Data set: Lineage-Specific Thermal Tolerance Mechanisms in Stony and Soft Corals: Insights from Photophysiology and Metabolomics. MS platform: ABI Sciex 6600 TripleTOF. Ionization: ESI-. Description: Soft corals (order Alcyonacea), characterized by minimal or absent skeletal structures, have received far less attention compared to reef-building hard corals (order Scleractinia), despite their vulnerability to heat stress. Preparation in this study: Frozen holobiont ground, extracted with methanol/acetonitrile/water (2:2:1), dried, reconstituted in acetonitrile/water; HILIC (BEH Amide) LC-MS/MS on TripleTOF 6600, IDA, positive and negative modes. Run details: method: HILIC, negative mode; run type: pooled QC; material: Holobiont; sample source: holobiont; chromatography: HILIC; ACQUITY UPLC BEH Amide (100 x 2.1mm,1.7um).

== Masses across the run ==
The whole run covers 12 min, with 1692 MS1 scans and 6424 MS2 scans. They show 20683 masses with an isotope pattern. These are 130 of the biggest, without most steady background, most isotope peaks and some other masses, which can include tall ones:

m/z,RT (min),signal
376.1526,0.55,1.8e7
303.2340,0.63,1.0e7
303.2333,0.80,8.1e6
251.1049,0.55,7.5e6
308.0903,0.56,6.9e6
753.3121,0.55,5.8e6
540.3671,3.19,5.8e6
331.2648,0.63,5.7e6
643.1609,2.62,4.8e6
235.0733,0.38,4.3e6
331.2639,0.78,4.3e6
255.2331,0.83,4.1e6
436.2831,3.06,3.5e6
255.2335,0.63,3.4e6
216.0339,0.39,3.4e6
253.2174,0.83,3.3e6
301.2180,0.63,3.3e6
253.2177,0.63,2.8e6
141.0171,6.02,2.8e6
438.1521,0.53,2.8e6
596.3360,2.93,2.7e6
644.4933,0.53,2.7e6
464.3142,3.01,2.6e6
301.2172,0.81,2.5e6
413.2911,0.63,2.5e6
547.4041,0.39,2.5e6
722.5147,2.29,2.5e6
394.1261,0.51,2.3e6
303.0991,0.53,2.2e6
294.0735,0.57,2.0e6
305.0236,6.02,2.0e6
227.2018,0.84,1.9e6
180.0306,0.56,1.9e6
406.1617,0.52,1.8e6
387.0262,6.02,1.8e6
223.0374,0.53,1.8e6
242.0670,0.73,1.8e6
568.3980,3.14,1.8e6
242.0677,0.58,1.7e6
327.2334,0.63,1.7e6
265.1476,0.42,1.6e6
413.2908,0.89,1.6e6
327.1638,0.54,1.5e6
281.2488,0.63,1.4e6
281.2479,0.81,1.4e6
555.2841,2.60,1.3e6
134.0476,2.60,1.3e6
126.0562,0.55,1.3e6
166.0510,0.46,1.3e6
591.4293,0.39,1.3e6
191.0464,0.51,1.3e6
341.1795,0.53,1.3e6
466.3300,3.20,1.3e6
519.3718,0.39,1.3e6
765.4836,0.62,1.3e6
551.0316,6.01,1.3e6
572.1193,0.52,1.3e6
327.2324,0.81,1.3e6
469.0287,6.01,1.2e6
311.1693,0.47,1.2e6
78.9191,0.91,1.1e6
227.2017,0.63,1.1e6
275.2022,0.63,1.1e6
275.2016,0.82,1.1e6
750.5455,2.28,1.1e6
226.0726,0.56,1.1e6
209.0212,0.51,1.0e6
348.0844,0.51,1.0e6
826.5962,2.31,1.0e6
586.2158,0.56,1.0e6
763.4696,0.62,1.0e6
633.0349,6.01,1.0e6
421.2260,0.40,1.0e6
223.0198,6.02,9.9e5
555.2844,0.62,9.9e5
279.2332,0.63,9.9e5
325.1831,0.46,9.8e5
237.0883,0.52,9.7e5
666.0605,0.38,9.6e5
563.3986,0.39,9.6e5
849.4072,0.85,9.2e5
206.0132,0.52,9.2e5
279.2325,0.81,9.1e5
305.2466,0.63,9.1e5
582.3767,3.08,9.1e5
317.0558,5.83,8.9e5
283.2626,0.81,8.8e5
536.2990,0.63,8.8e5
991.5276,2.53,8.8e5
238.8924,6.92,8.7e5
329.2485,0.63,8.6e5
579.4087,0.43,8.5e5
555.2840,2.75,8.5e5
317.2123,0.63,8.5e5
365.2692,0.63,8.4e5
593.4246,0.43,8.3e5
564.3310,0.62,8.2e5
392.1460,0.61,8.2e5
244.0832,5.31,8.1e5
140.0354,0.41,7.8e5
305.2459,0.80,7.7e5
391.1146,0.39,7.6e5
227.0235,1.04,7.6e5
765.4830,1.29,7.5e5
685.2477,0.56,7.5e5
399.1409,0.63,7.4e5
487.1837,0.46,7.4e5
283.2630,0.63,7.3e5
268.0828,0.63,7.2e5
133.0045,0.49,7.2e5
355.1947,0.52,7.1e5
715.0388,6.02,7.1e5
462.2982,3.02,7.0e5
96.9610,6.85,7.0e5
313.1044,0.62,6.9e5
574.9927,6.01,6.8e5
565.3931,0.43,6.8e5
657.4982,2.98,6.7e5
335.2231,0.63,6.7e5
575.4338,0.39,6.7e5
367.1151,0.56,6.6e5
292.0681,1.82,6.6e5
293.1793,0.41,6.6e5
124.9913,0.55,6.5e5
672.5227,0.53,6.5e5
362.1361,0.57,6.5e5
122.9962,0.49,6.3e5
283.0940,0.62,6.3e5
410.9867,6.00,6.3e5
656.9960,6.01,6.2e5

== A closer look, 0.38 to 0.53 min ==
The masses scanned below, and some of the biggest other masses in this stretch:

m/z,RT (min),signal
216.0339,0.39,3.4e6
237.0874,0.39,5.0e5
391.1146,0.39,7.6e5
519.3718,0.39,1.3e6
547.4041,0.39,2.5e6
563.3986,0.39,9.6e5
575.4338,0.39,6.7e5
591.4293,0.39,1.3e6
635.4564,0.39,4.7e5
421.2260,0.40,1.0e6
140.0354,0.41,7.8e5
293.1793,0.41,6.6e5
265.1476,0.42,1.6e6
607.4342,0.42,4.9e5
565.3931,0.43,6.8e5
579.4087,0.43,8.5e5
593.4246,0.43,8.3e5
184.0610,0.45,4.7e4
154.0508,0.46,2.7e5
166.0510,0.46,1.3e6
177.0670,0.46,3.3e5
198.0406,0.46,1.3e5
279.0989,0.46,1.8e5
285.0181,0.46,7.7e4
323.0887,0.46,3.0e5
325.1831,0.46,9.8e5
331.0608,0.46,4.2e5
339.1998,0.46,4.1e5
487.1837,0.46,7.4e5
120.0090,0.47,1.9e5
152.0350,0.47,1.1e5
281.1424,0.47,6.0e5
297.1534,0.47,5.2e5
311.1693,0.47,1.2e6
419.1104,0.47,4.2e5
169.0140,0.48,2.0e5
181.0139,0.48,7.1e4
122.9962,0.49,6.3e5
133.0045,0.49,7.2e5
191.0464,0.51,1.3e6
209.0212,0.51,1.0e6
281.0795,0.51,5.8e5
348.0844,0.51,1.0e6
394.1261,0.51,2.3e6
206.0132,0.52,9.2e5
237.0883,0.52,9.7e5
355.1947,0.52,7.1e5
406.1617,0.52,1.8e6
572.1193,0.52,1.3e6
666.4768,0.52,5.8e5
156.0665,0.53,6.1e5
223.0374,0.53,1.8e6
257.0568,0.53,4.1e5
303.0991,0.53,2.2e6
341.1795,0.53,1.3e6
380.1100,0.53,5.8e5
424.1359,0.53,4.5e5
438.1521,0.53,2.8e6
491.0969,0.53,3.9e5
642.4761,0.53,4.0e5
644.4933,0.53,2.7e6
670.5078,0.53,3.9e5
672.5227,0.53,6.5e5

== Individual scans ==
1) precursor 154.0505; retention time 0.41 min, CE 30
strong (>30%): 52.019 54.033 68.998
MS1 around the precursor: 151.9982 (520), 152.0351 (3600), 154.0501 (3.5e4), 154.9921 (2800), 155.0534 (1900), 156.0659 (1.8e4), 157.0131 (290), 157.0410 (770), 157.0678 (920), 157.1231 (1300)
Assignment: Peaks explained: 68.998 C3HO2-, 54.033 C3H4N-, 52.019 C3H2N-. Ion C7H8NO3-, likely [M-H]- of C7H9NO3; structure open. (p = 0.78)

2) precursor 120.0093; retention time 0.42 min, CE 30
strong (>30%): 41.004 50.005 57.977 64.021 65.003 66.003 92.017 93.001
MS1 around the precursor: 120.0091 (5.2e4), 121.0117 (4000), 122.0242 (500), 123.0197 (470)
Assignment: Tentative composition C6H2NO2-. This ion alone may not settle the call. Much of the strong signal is not assigned to this ion.

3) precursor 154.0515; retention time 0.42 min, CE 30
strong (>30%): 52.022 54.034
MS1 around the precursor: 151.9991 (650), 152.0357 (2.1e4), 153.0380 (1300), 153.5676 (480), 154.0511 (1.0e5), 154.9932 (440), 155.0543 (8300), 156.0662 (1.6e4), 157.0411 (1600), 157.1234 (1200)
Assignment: Ion C7H8NO3-, likely [M-H]- of C7H9NO3; structure open. A better scan would help confirm this. (p = 0.80)

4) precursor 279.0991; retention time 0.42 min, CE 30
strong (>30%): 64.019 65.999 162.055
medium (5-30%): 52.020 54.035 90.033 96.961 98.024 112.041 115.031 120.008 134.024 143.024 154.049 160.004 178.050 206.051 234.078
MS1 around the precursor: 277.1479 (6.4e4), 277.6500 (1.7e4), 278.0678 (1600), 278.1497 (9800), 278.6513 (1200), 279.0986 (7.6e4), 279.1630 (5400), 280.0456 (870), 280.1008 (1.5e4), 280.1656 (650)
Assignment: Fragments: 162.055 C9H8NO2-, 112.041 C5H6NO2-, 65.999 C3NO-, 64.019 C4H2N-. Ion C13H15N2O5-, likely [M-H]- of C13H16N2O5; structure open. (p = 0.77)

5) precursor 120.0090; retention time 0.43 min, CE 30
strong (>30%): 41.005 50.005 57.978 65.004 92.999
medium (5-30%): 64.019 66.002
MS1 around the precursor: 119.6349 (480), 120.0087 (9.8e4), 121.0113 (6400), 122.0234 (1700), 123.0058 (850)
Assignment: Elutes with scan 4, whose fragments include this mass, so it may be a piece formed before the scan. Without that clue: The ion is C6H2NO2-. This ion alone may not settle the call. (p = 0.93)

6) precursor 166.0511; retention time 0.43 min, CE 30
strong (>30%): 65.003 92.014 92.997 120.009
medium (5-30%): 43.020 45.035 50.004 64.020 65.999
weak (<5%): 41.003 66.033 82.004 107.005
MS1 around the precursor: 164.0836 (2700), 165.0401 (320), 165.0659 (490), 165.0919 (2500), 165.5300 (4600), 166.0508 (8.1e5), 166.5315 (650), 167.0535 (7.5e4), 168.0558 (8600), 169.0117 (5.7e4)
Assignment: Fragment formulas: 65.999 C3NO-, 65.003 C4HO-, 64.020 C4H2N-, 50.004 C3N-, 45.035 C2H5O-, 43.020 C2H3O-. The ion is C8H8NO3-. (p = 0.99)

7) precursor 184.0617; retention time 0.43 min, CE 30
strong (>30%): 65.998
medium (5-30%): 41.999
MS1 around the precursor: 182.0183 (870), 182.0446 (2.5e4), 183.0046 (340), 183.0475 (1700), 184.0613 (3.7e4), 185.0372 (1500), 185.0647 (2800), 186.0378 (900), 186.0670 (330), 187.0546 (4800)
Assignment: Assigned product ions: 65.998 C3NO-, 41.999 CNO-. The ion is C8H10NO4-. (p = 0.98)

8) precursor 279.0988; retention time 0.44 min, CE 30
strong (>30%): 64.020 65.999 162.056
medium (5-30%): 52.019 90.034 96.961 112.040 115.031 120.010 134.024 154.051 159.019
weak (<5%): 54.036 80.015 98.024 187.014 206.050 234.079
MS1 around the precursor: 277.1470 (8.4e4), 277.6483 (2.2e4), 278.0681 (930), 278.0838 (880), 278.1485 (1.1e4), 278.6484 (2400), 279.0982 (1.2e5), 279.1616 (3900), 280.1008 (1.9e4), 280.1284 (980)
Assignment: Fragments: 162.056 C9H8NO2-, 65.999 C3NO-, 64.020 C4H2N-, 52.019 C3H2N-. Ion C13H15N2O5-, likely [M-H]- of C13H16N2O5; structure open. (p = 0.77)

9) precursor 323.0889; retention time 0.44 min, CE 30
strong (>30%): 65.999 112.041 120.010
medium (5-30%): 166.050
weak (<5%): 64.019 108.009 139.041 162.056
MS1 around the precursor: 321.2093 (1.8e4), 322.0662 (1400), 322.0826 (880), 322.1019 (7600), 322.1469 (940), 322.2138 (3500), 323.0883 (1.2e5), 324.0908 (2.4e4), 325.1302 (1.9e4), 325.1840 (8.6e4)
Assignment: Tentative composition C14H15N2O7-. (p = 0.67)

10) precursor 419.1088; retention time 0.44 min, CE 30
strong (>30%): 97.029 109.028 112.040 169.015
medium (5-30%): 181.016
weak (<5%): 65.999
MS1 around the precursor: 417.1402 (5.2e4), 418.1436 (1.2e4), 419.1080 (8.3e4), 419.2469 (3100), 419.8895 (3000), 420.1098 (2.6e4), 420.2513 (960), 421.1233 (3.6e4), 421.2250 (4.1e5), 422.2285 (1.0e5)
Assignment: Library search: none. Ranked ion formulas (unconfirmed): C19H19N2O9- 0.45; C20H20FN2O5S- 0.10.

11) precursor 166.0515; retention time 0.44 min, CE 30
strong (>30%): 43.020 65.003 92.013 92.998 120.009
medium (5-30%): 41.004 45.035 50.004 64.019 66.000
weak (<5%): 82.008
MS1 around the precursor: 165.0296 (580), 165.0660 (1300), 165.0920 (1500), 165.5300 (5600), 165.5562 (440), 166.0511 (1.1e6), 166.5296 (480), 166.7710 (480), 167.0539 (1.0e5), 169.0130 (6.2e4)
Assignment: Fragments: 65.003 C4HO-, 45.035 C2H5O-, 43.020 C2H3O-. The ion is C8H8NO3-. (p = 0.99)

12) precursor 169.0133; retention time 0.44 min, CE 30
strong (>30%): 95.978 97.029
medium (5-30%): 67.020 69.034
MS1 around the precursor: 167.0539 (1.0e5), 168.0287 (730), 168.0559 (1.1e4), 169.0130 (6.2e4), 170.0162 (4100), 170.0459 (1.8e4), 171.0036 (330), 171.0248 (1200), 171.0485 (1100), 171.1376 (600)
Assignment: The ion is C7H5O5-. A better scan would help confirm this. Much of the strong signal is not assigned to this ion.

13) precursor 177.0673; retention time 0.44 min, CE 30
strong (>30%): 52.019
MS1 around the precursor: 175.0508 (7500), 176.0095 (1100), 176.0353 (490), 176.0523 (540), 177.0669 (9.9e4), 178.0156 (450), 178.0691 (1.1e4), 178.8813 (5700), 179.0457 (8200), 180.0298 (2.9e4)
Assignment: Tentative composition C9H9N2O2-. (p = 0.68)

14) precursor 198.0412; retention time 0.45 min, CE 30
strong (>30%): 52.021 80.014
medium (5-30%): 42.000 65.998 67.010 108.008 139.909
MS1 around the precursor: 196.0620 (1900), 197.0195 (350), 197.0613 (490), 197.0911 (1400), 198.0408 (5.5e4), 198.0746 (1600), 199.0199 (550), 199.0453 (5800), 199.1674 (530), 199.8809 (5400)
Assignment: Fragments: 80.014 C4H2NO-, 65.998 C3NO-, 52.021 C3H2N-, 42.000 CNO-. The ion is C8H8NO5-. (p = 0.97)

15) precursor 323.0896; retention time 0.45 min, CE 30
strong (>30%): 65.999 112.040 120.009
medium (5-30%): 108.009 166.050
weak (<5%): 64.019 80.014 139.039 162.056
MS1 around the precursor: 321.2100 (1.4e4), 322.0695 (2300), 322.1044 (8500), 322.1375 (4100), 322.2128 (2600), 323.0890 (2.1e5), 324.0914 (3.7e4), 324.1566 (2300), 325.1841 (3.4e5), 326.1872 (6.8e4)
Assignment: Peaks explained: 166.050 C8H8NO3-, 112.040 C5H6NO2-, 80.014 C4H2NO-, 65.999 C3NO-. Tentative composition C14H15N2O7-. (p = 0.67)

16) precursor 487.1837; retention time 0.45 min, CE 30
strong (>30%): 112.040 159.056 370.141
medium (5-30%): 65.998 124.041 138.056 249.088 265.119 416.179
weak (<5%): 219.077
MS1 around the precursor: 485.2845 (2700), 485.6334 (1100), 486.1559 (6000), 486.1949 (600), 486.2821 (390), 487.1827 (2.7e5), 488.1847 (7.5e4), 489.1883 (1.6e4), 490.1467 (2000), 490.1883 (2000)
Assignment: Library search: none. Ranked ion formulas (unconfirmed): C23H27N4O8- 0.13.

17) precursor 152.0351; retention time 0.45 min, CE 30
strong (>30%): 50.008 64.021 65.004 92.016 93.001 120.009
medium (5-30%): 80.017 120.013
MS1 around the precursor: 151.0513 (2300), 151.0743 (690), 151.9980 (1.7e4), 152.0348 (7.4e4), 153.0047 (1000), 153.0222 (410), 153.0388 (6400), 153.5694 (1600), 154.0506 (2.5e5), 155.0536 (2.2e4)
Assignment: The ion is C7H6NO3-. This ion alone may not settle the call. Much of the strong signal is not assigned to this ion.

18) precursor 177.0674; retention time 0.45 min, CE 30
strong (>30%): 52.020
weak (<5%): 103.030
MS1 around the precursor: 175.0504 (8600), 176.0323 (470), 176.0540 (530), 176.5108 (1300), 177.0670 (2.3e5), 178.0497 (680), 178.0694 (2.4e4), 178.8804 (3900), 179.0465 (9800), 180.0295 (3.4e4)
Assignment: Tentative composition C9H9N2O2-. (p = 0.68)

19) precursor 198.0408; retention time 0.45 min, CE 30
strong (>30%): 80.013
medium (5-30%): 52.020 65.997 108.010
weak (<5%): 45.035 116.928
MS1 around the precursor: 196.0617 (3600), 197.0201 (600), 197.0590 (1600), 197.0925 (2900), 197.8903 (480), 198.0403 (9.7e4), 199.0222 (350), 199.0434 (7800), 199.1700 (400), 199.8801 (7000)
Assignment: Fragment formulas: 80.013 C4H2NO-, 52.020 C3H2N-. The ion is C8H8NO5-. (p = 0.97)

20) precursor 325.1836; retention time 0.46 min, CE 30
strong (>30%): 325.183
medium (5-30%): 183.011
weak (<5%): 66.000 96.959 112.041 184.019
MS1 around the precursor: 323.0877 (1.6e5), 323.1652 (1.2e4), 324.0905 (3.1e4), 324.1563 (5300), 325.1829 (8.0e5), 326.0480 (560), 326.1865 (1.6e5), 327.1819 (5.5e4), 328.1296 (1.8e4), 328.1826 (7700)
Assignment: [M-H]- of C18H30O3S; a weak lead is Dodecylbenzenesulfonic acid, CCCCCCCCCCCCc1ccc(S(=O)(=O)O)cc1 or something close to it. (p = 0.60) Likely class: Benzene and substituted derivatives.

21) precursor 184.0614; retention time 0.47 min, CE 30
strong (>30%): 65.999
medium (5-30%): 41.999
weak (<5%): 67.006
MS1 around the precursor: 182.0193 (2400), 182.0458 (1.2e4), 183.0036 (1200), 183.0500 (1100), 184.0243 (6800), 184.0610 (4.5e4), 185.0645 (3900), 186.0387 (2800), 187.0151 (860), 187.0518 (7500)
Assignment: Assigned ions: 65.999 C3NO-, 41.999 CNO-. The ion is C8H10NO4-. (p = 0.98)

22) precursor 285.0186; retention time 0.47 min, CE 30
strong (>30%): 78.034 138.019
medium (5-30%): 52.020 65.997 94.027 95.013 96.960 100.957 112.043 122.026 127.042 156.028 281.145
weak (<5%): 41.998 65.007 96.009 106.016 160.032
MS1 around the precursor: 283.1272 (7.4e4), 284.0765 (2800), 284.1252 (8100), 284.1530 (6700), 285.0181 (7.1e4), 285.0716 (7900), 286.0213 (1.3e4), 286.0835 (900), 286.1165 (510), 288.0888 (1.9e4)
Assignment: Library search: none. Ranked ion formulas (unconfirmed): C10H9N2O6S- 0.50. Top candidate: [M-H]- of C10H10N2O6S. Under C10H9N2O6S-: fragments: 138.019 C6H4NO3-, 96.960 HO4S-, 95.013 C5H3O2-, 78.034 C5H4N-.

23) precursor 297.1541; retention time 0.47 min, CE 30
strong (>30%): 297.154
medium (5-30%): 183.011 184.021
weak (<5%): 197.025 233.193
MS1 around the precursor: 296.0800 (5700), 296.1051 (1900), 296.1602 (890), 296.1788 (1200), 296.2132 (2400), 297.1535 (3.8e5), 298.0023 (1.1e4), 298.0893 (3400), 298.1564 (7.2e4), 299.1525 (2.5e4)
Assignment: Ion C16H25O3S-, likely [M-H]- of C16H26O3S; structure open. (p = 0.99). Likely class: Benzene and substituted derivatives.
Ranked candidates for C16H26O3S [M-H]-: 4-decan-3-ylbenzenesulfonic acid, CCCCCCCC(CC)c1ccc(S(=O)(=O)O)cc1 (19%) | 4-decan-2-ylbenzenesulfonic acid, CCCCCCCCC(C)c1ccc(S(=O)(=O)O)cc1 (7%) | 4-decylbenzenesulfonic acid, CCCCCCCCCCc1ccc(S(=O)(=O)O)cc1 (5%) | 4-decan-5-ylbenzenesulfonic acid, CCCCCC(CCCC)c1ccc(S(=O)(=O)O)cc1 (4%) | C10-LAS, CCCCCCC(CCC)c1ccc(S(=O)(=O)O)cc1 (4%) | something else (61%)

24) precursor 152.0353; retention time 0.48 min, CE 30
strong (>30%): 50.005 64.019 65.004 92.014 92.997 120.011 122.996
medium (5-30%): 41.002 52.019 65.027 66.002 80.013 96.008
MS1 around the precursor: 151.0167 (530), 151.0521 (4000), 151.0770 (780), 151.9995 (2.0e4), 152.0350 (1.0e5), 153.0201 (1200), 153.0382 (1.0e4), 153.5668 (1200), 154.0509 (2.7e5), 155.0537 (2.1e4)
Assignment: Assigned product ions: 65.004 C4HO-, 64.019 C4H2N-. The ion is C7H6NO3-. (p = 1.00)

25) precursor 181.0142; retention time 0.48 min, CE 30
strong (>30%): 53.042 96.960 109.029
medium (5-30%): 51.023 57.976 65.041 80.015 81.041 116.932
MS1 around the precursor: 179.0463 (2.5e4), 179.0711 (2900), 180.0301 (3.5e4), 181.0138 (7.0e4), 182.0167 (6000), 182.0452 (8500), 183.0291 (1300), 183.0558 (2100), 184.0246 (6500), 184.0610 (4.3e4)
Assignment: Fragments: 109.029 C6H5O2-, 51.023 C4H3-. Ion C8H5O5-, likely [M-H]- of C8H6O5; structure open. (p = 0.97)

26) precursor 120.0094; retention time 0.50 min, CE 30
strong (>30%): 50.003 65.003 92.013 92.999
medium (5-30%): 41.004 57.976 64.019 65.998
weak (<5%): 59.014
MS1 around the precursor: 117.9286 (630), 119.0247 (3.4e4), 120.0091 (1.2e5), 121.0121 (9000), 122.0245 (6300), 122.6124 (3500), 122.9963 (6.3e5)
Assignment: Elutes with scan 4, whose fragments include this mass, so it may be a piece formed before the scan. From this scan alone: Assigned ions: 65.003 C4HO-, 50.003 C3N-. Ion C6H2NO2-, likely [M-H]- of C6H3NO2; structure open. (p = 0.98).
Ranked candidates for C6H3NO2 [M-H]-: 4-oxopyran-2-carbonitrile, N#Cc1cc(=O)cco1 (10%) | furan-2-carbonyl cyanide, N#CC(=O)c1ccco1 (5%) | N#Cc1cccc(=O)o1 (in silico) (4%) | N#CC1=CC(=O)CC1=O (in silico) (4%) | something else (77%)

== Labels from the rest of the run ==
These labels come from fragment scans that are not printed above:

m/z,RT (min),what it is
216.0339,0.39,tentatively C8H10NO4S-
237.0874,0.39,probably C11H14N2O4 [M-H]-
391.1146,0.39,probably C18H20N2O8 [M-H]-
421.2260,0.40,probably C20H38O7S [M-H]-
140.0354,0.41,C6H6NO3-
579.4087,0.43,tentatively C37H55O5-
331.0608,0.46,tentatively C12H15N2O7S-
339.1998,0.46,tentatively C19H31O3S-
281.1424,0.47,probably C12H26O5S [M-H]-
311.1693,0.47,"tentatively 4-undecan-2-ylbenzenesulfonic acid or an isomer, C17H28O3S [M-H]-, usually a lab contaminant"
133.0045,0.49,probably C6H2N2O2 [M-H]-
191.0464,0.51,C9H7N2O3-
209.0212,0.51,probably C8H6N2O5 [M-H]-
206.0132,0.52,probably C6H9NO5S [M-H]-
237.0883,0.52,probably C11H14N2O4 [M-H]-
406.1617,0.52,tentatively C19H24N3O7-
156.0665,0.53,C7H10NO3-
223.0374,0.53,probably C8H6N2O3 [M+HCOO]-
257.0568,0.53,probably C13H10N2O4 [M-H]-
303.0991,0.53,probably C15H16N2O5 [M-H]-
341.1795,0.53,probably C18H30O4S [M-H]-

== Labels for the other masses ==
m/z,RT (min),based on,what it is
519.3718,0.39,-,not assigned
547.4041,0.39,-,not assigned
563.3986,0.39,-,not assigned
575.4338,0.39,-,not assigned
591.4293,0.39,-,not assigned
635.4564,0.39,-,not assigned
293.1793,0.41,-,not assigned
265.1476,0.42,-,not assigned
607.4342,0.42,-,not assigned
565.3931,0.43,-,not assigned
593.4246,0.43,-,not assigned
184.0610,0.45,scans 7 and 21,C8H10NO4-
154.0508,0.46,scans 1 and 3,probably C7H9NO3 [M-H]-
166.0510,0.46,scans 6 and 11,C8H8NO3-
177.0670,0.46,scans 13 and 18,tentatively C9H9N2O2-
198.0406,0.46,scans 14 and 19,C8H8NO5-
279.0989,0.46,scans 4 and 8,probably C13H16N2O5 [M-H]-
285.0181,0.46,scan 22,not assigned
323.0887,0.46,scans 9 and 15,tentatively C14H15N2O7-
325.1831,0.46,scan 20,"tentatively Dodecylbenzenesulfonic acid or an isomer, C18H30O3S [M-H]-, usually a lab contaminant"
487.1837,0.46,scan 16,not assigned
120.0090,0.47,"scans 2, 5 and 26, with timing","C6H2NO2-, probably an in-source fragment of the molecule that gives 279.0989 (C13H16N2O5)"
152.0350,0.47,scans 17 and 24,probably C7H6NO3- (the spectrum may be mixed)
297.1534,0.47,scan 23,probably C16H26O3S [M-H]-
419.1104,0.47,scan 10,not assigned
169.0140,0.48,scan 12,probably C7H5O5- (the spectrum may be mixed)
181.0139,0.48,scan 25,probably C8H6O5 [M-H]-
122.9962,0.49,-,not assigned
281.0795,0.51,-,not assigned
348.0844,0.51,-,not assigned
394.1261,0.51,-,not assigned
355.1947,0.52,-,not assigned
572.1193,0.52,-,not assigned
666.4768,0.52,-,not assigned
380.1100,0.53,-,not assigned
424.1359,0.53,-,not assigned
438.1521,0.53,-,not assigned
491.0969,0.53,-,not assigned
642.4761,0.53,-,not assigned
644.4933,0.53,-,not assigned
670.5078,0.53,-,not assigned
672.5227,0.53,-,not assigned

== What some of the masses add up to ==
- At 0.46 min, 2 masses probably come from one molecule, C13H16N2O5: 279.0989 [M-H]- and 120.0090 fragment.